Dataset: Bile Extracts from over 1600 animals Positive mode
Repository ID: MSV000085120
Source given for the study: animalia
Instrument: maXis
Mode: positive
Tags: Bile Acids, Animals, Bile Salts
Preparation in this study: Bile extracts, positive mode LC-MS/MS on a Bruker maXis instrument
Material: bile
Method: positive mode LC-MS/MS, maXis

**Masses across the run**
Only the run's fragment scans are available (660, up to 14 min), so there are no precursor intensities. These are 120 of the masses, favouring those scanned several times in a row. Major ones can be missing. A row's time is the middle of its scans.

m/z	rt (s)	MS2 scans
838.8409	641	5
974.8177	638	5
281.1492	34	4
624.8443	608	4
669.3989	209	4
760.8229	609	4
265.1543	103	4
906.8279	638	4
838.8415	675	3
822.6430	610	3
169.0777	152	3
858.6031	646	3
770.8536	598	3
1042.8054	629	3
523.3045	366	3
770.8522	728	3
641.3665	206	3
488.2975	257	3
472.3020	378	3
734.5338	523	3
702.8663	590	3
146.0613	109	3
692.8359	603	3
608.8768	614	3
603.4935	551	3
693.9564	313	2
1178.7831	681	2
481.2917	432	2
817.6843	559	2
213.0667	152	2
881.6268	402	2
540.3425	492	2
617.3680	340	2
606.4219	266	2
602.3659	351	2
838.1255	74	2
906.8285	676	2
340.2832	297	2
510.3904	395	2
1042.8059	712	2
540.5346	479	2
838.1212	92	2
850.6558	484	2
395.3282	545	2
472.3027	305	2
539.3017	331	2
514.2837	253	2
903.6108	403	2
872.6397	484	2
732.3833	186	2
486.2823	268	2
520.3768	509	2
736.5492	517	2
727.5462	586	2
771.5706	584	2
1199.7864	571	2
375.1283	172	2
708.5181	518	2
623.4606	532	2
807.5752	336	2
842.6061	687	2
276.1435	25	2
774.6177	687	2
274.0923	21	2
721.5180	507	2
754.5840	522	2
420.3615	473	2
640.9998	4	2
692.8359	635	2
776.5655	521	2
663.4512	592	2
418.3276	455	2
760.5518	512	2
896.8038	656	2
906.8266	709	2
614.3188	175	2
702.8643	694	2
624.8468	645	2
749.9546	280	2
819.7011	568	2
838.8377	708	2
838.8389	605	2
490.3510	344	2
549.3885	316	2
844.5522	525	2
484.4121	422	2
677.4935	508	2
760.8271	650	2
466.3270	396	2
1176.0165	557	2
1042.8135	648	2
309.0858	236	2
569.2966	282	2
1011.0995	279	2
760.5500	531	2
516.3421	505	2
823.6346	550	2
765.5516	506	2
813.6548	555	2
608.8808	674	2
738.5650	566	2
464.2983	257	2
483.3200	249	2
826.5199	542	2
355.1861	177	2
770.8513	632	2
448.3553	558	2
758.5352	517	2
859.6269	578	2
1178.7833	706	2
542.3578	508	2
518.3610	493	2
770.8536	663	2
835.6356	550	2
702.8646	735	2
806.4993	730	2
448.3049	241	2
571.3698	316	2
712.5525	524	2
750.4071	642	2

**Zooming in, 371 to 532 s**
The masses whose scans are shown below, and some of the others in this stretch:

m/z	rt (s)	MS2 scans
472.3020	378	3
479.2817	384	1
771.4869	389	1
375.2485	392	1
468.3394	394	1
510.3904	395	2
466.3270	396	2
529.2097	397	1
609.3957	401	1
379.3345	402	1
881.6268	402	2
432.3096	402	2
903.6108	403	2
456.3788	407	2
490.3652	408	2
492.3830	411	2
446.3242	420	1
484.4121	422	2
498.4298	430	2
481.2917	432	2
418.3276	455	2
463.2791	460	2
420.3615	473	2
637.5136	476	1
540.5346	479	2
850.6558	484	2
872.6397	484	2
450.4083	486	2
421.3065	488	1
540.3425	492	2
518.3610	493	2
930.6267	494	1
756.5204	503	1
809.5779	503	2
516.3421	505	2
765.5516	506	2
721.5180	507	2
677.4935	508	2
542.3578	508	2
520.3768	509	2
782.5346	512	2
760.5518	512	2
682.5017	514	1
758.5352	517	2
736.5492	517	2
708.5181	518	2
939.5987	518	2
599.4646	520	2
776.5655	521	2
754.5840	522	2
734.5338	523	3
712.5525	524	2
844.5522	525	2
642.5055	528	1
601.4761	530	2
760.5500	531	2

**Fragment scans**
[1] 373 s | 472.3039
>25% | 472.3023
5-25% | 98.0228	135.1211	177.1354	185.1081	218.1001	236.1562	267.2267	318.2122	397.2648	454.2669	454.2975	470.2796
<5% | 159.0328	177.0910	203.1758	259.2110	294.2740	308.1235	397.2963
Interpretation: Best ion formula, uncertain: C26H43NNaO5+.
Peak formulas, by exact mass:
  472.3023 precursor
  294.2740 C17H37NNaO+
  267.2267 C15H32NaO2+
  177.0910 C11H13O2+

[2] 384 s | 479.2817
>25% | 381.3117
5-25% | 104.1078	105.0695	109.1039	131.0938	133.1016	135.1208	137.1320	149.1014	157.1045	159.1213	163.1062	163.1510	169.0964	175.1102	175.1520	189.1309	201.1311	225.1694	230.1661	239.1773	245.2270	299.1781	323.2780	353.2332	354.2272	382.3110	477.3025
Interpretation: Best ion formula, uncertain: C27H43O5S+.
Peak formulas, by exact mass:
  381.3117 C27H41O+
  323.2780 C21H39S+
  239.1773 C18H23+
  225.1694 C14H25S+
  201.1311 C11H21OS+
  189.1309 C10H21OS+
  175.1520 C10H23S+
  175.1102 C12H15O+
  159.1213 C9H19S+
  157.1045 C9H17S+
  137.1320 C10H17+
  133.1016 C10H13+
  105.0695 C8H9+

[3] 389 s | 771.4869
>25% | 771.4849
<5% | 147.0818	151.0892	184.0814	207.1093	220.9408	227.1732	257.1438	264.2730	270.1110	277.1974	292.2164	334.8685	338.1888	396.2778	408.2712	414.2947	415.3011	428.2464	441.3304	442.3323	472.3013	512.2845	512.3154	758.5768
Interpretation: A weak lead: PS 34:5, C40H68NO10P, [M+NH4]+. This scan alone may not settle the call.
Peak formulas, by exact mass:
  771.4849 precursor
  227.1732 C12H23N2O2+
  184.0814 C5H14NO6+
  147.0818 C10H11O+

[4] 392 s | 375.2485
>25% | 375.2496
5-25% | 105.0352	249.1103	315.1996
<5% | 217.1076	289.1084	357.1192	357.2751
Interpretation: Best ion formula, uncertain: C23H35O4+. This scan alone may not settle the call.

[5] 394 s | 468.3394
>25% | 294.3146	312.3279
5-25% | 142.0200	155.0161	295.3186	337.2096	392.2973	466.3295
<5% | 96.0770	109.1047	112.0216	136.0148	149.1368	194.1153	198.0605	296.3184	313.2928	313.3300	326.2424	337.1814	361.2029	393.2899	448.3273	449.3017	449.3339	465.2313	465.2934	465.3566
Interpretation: Likely the lipid LPE O-18:0 (C23H50NO6P, [M+H]+).
Peak formulas, by exact mass:
  337.2096 C16H34O5P+
  312.3279 C20H42NO+
  294.3146 C20H40N+

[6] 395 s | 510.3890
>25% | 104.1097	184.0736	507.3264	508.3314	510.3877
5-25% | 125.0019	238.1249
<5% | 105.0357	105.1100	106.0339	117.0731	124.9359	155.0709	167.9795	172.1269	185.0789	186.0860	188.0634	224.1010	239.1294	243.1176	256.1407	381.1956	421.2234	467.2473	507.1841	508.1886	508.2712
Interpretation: A weak lead: LPC O-18:0, C26H56NO6P, [M+H]+. Much of the strong signal is not assigned to this ion.

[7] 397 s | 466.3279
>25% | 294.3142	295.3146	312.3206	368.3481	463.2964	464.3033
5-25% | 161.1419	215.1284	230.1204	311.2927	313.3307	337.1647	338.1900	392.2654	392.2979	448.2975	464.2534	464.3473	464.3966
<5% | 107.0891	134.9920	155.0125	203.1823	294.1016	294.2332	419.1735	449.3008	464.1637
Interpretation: A weak lead: LPE O-18:1, C23H48NO6P, [M+H]+.

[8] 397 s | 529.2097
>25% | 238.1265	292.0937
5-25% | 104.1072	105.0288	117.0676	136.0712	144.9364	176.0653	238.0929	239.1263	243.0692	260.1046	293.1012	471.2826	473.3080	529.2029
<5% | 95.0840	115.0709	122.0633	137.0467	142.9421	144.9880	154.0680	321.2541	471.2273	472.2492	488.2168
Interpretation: Likely Asperphenamate, O=C(NC(COC(=O)C(Cc1ccccc1)NC(=O)c1ccccc1)Cc1ccccc1)c1ccccc1 or a close isomer (C32H30N2O4, [M+Na]+). Likely class: Carboxylic acids and derivatives.
Peak formulas, by exact mass:
  529.2029 precursor
  136.0712 C6H11NNaO+
  105.0288 C2H5N2O3+
  104.1072 C5H14NO+
Candidates for C32H30N2O4 [M+Na]+, with the chance of each:
  Asperphenamate, O=C(NC(COC(=O)C(Cc1ccccc1)NC(=O)c1ccccc1)Cc1ccccc1)c1ccccc1 (0.31)
  Aurantiamide benzoate, O=C(NC(Cc1ccccc1)C(=O)NC(COC(=O)c1ccccc1)Cc1ccccc1)c1ccccc1 (0.04)
  other (0.65)

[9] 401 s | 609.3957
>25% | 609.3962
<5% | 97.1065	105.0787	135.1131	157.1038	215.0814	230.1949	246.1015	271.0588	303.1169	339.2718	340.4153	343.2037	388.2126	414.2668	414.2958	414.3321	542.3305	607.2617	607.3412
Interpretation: Best ion formula, uncertain: C34H57O9+. This scan alone may not settle the call.

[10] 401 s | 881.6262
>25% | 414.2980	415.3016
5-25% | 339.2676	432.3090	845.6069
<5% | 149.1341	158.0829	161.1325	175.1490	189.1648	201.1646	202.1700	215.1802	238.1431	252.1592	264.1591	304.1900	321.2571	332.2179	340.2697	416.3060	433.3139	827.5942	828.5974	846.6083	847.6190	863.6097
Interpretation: Likely formula C52H84N2O9 ([M+H]+, ion C52H85N2O9+). Likely class: Steroids and steroid derivatives.
Peak formulas, by exact mass:
  845.6069 C52H81N2O7+
  432.3090 C26H42NO4+
  414.2980 C26H40NO3+
  201.1646 C15H21+
Candidates for C52H84N2O9 [M+H]+, with the chance of each:
  CC(CCC(=O)NCC(=O)OC1CCC2(C)C(C1)CC(O)C1C2CCC2(C)C(C(C)CCC(=O)NCC(=O)O)CCC12)C1CCC2C3C(O)CC4CC(O)CCC4(C)C3CCC12C (0.60)
  CC(CCC(=O)NCC(=O)O)C1CCC2C3C(O)CC4CC(OC(=O)CNC(=O)CCC(C)C5CCC6C7CCC8CC(O)CCC8(C)C7CC(O)C56C)CCC4(C)C3CCC12C (0.10)
  CC(CCC(=O)NCC(=O)OC1CCC2(C)C(CCC3C2CC(O)C2(C)C(C(C)CCC(=O)NCC(=O)O)CCC32)C1)C1CCC2C3CCC4CC(O)CCC4(C)C3CC(O)C12C (0.03)
  other (0.27)

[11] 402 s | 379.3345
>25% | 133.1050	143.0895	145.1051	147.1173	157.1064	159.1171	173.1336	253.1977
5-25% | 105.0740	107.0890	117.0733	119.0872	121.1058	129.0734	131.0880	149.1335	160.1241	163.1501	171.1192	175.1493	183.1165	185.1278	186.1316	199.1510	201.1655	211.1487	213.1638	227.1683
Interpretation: The ion is C28H43+. Much of the strong signal is not assigned to this ion.

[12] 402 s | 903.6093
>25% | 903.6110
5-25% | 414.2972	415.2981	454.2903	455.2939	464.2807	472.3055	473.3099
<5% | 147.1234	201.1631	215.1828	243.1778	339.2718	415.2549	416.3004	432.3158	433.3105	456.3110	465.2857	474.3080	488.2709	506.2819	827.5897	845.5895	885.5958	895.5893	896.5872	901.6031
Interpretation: Appears at about the same time as scan 10, and the two masses fit one molecule, C52H84N2O9, as [M+H]+ there and [M+Na]+ here. [M+Na]+ of C52H84N2O9; best candidate, uncertain: CC(CCC(=O)NCC(=O)OC1CCC2(C)C(C1)CC(O)C1C2CCC2(C)C(C(C)CCC(=O)NCC(=O)O)CCC12)C1CCC2C3C(O)CC4CC(O)CCC4(C)C3CCC12C. This ion alone may not settle the call.
Peak formulas, by exact mass:
  903.6110 precursor
  885.5958 C52H82N2NaO8+
  845.5895 C51H82NaO8+
  506.2819 C29H41NNaO5+

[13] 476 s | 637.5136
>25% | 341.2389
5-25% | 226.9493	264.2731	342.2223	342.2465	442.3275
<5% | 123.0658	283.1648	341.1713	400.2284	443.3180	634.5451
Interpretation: Best ion formula, uncertain: C42H69O4+. This ion alone may not settle the call. Much of the strong signal is not assigned to this ion.

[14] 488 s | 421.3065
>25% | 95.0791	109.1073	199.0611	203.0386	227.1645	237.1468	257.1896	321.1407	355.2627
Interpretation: The ion is C27H42NaO2+. This ion alone may not settle the call.

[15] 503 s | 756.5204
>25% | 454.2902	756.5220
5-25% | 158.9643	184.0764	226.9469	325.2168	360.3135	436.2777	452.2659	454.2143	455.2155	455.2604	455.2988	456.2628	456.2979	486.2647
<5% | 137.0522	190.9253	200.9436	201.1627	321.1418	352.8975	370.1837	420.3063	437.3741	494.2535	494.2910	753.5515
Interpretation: Best ion formula, uncertain: C46H71NNaO6+. This ion alone may not settle the call.
Peak formulas, by exact mass:
  756.5220 precursor
  486.2647 C29H37NNaO4+
  455.2604 C29H36NaO3+
  455.2155 C28H32NaO4+
  454.2143 C24H33NNaO6+
  360.3135 C20H42NO4+
  184.0764 C12H10NO+

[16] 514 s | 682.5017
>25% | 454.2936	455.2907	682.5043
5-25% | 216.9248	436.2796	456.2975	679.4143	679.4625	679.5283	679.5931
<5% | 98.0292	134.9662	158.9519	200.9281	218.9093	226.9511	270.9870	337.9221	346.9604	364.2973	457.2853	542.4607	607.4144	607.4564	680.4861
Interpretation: Best ion formula, uncertain: C42H68NO6+. This ion alone may not settle the call.
Peak formulas, by exact mass:
  682.5043 precursor
  454.2936 C28H40NO4+

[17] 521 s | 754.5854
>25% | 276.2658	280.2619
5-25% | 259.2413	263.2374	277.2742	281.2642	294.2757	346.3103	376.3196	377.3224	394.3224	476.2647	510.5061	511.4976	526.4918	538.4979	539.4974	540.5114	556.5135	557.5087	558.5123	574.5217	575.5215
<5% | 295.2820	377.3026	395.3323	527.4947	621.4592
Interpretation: Likely formula C43H79NO9 ([M+H]+, ion C43H80NO9+).
Peak formulas, by exact mass:
  574.5217 C37H68NO3+
  558.5123 C33H68NO5+
  556.5135 C37H66NO2+
  540.5114 C37H66NO+
  539.4974 C34H67O4+
  526.4918 C36H64NO+
  510.5061 C36H64N+
  377.3026 C24H41O3+
  376.3196 C24H42NO2+
  346.3103 C23H40NO+
  294.2757 C19H36NO+
  280.2619 C18H34NO+
  276.2658 C19H34N+
  263.2374 C18H31O+
  259.2413 C19H31+

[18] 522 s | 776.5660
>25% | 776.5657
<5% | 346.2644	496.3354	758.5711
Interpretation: Comes out with scan 17, and the two masses fit one molecule, C43H79NO9, as [M+H]+ there and [M+Na]+ here. Likely the lipid HexCer 37:3;O3 (C43H79NO9, [M+Na]+). This ion alone may not settle the call.

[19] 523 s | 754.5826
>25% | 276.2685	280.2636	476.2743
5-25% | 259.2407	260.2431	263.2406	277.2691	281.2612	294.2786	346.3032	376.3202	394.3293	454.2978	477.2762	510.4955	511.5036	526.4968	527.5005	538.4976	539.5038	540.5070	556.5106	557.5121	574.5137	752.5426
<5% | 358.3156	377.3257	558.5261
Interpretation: Comes out with scan 18, and the two masses fit one molecule, C43H79NO9, as [M+Na]+ there and [M+H]+ here. That would make the ion C43H80NO9+.
Peak formulas, by exact mass:
  574.5137 C37H68NO3+
  558.5261 C37H68NO2+
  556.5106 C37H66NO2+
  540.5070 C37H66NO+
  527.5005 C33H67O4+
  526.4968 C36H64NO+
  511.5036 C33H67O3+
  454.2978 C21H44NO9+
  394.3293 C24H44NO3+
  376.3202 C24H42NO2+
  294.2786 C19H36NO+
  280.2636 C18H34NO+
  276.2685 C19H34N+
  259.2407 C19H31+

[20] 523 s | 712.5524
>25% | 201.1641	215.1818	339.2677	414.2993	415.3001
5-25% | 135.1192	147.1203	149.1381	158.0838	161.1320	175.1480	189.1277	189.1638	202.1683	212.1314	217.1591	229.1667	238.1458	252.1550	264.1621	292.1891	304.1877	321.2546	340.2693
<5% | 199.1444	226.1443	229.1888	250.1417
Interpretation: [M+H]+ of C44H73NO6; a weak lead is CCCCCC=CCC=CCCCCCCCC(=O)OC1CCC2(C)C(CCC3C2CC(O)C2(C)C(C(C)CCC(=O)NCC(=O)O)CCC32)C1 or something close to it. Likely class: Steroids and steroid derivatives.
Peak formulas, by exact mass:
  414.2993 C26H40NO3+
  339.2677 C24H35O+
  321.2546 C24H33+
  292.1891 C17H26NO3+
  264.1621 C15H22NO3+
  250.1417 C14H20NO3+
  238.1458 C13H20NO3+
  226.1443 C12H20NO3+
  217.1591 C15H21O+
  201.1641 C15H21+
  189.1638 C14H21+
  189.1277 C13H17O+
  175.1480 C13H19+
  161.1320 C12H17+

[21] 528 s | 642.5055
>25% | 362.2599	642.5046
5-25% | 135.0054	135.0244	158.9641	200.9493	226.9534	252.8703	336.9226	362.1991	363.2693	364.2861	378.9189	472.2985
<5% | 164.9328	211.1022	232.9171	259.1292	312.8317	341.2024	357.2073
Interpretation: Best ion formula, uncertain: C38H69NNaO5+. This ion alone may not settle the call. Much of the strong signal is not assigned to this ion.

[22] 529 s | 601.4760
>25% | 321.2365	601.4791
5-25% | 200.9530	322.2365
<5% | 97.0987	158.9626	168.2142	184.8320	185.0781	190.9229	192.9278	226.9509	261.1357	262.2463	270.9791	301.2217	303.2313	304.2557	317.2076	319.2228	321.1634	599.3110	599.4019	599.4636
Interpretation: Best ion formula, uncertain: C36H66NaO5+. This scan alone may not settle the call.

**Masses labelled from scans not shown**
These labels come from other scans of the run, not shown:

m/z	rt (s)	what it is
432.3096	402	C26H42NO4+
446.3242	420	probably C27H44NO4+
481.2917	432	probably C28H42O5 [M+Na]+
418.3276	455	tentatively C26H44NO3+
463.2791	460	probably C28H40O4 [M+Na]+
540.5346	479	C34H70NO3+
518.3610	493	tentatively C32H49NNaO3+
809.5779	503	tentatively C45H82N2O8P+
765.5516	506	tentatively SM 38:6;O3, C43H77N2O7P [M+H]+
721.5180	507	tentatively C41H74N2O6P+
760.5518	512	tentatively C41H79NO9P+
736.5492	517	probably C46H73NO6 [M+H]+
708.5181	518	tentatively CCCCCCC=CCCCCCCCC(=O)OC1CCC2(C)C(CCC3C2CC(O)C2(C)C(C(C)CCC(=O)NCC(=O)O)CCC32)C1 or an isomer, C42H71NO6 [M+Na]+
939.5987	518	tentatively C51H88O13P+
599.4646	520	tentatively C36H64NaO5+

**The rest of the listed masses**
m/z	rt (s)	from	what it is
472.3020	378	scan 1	tentatively C26H43NNaO5+
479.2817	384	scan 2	tentatively C27H43O5S+
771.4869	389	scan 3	tentatively PS 34:5, C40H68NO10P [M+NH4]+
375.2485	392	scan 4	tentatively C23H35O4+
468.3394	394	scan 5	likely LPE O-18:0, C23H50NO6P [M+H]+
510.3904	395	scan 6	tentatively LPC O-18:0, C26H56NO6P [M+H]+ (the spectrum may be mixed)
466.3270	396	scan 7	tentatively LPE O-18:1, C23H48NO6P [M+H]+
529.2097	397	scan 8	likely Asperphenamate or an isomer, C32H30N2O4 [M+Na]+
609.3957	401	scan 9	tentatively C34H57O9+
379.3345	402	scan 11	probably C28H43+ (the spectrum may be mixed)
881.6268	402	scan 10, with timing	probably [M+H]+ of the molecule that gives 903.6108 (C52H84N2O9)
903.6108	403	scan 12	tentatively CC(CCC(=O)NCC(=O)OC1CCC2(C)C(C1)CC(O)C1C2CCC2(C)C(C(C)CCC(=O)NCC(=O)O)CCC12)C1CCC2C3C(O)CC4CC(O)CCC4(C)C3CCC12C, C52H84N2O9 [M+Na]+
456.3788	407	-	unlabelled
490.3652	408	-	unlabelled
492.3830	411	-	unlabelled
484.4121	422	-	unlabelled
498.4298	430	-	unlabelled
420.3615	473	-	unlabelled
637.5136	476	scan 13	tentatively C42H69O4+ (the spectrum may be mixed)
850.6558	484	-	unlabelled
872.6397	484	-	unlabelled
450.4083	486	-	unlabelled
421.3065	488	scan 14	probably C27H42NaO2+
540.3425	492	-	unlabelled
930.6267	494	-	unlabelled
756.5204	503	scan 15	tentatively C46H71NNaO6+
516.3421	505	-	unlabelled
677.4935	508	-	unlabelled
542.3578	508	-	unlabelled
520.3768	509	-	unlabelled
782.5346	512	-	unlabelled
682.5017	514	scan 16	tentatively C42H68NO6+
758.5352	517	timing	probably [M+Na]+ of the molecule that gives 736.5492 (C46H73NO6)
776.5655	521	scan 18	likely HexCer 37:3;O3, C43H79NO9 [M+Na]+
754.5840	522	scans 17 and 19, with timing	probably [M+H]+ of the molecule that gives 776.5655 (likely HexCer 37:3;O3)
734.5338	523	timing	probably [M+Na]+ of the molecule that gives 712.5525 (C44H73NO6)
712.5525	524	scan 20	tentatively CCCCCC=CCC=CCCCCCCCC(=O)OC1CCC2(C)C(CCC3C2CC(O)C2(C)C(C(C)CCC(=O)NCC(=O)O)CCC32)C1 or an isomer, C44H73NO6 [M+H]+
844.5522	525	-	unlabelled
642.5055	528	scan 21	tentatively C38H69NNaO5+ (the spectrum may be mixed)
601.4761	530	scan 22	tentatively C36H66NaO5+
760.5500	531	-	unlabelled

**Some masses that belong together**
- At 403 s, 2 masses probably come from one molecule, tentatively CC(CCC(=O)NCC(=O)OC1CCC2(C)C(C1)CC(O)C1C2CCC2(C)C(C(C)CCC(=O)NCC(=O)O)CCC12)C1CCC2C3C(O)CC4CC(O)CCC4(C)C3CCC12C (C52H84N2O9): 903.6108 [M+Na]+ and 881.6268 [M+H]+.
- At 517 s, 2 masses probably come from one molecule, C46H73NO6: 736.5492 [M+H]+ and 758.5352 [M+Na]+.
- At 521 s, 2 masses probably come from one molecule, likely HexCer 37:3;O3 (C43H79NO9): 776.5655 [M+Na]+ and 754.5840 [M+H]+.
- At 524 s, 2 masses probably come from one molecule, tentatively CCCCCC=CCC=CCCCCCCCC(=O)OC1CCC2(C)C(CCC3C2CC(O)C2(C)C(C(C)CCC(=O)NCC(=O)O)CCC32)C1 or an isomer (C44H73NO6): 712.5525 [M+H]+ and 734.5338 [M+Na]+.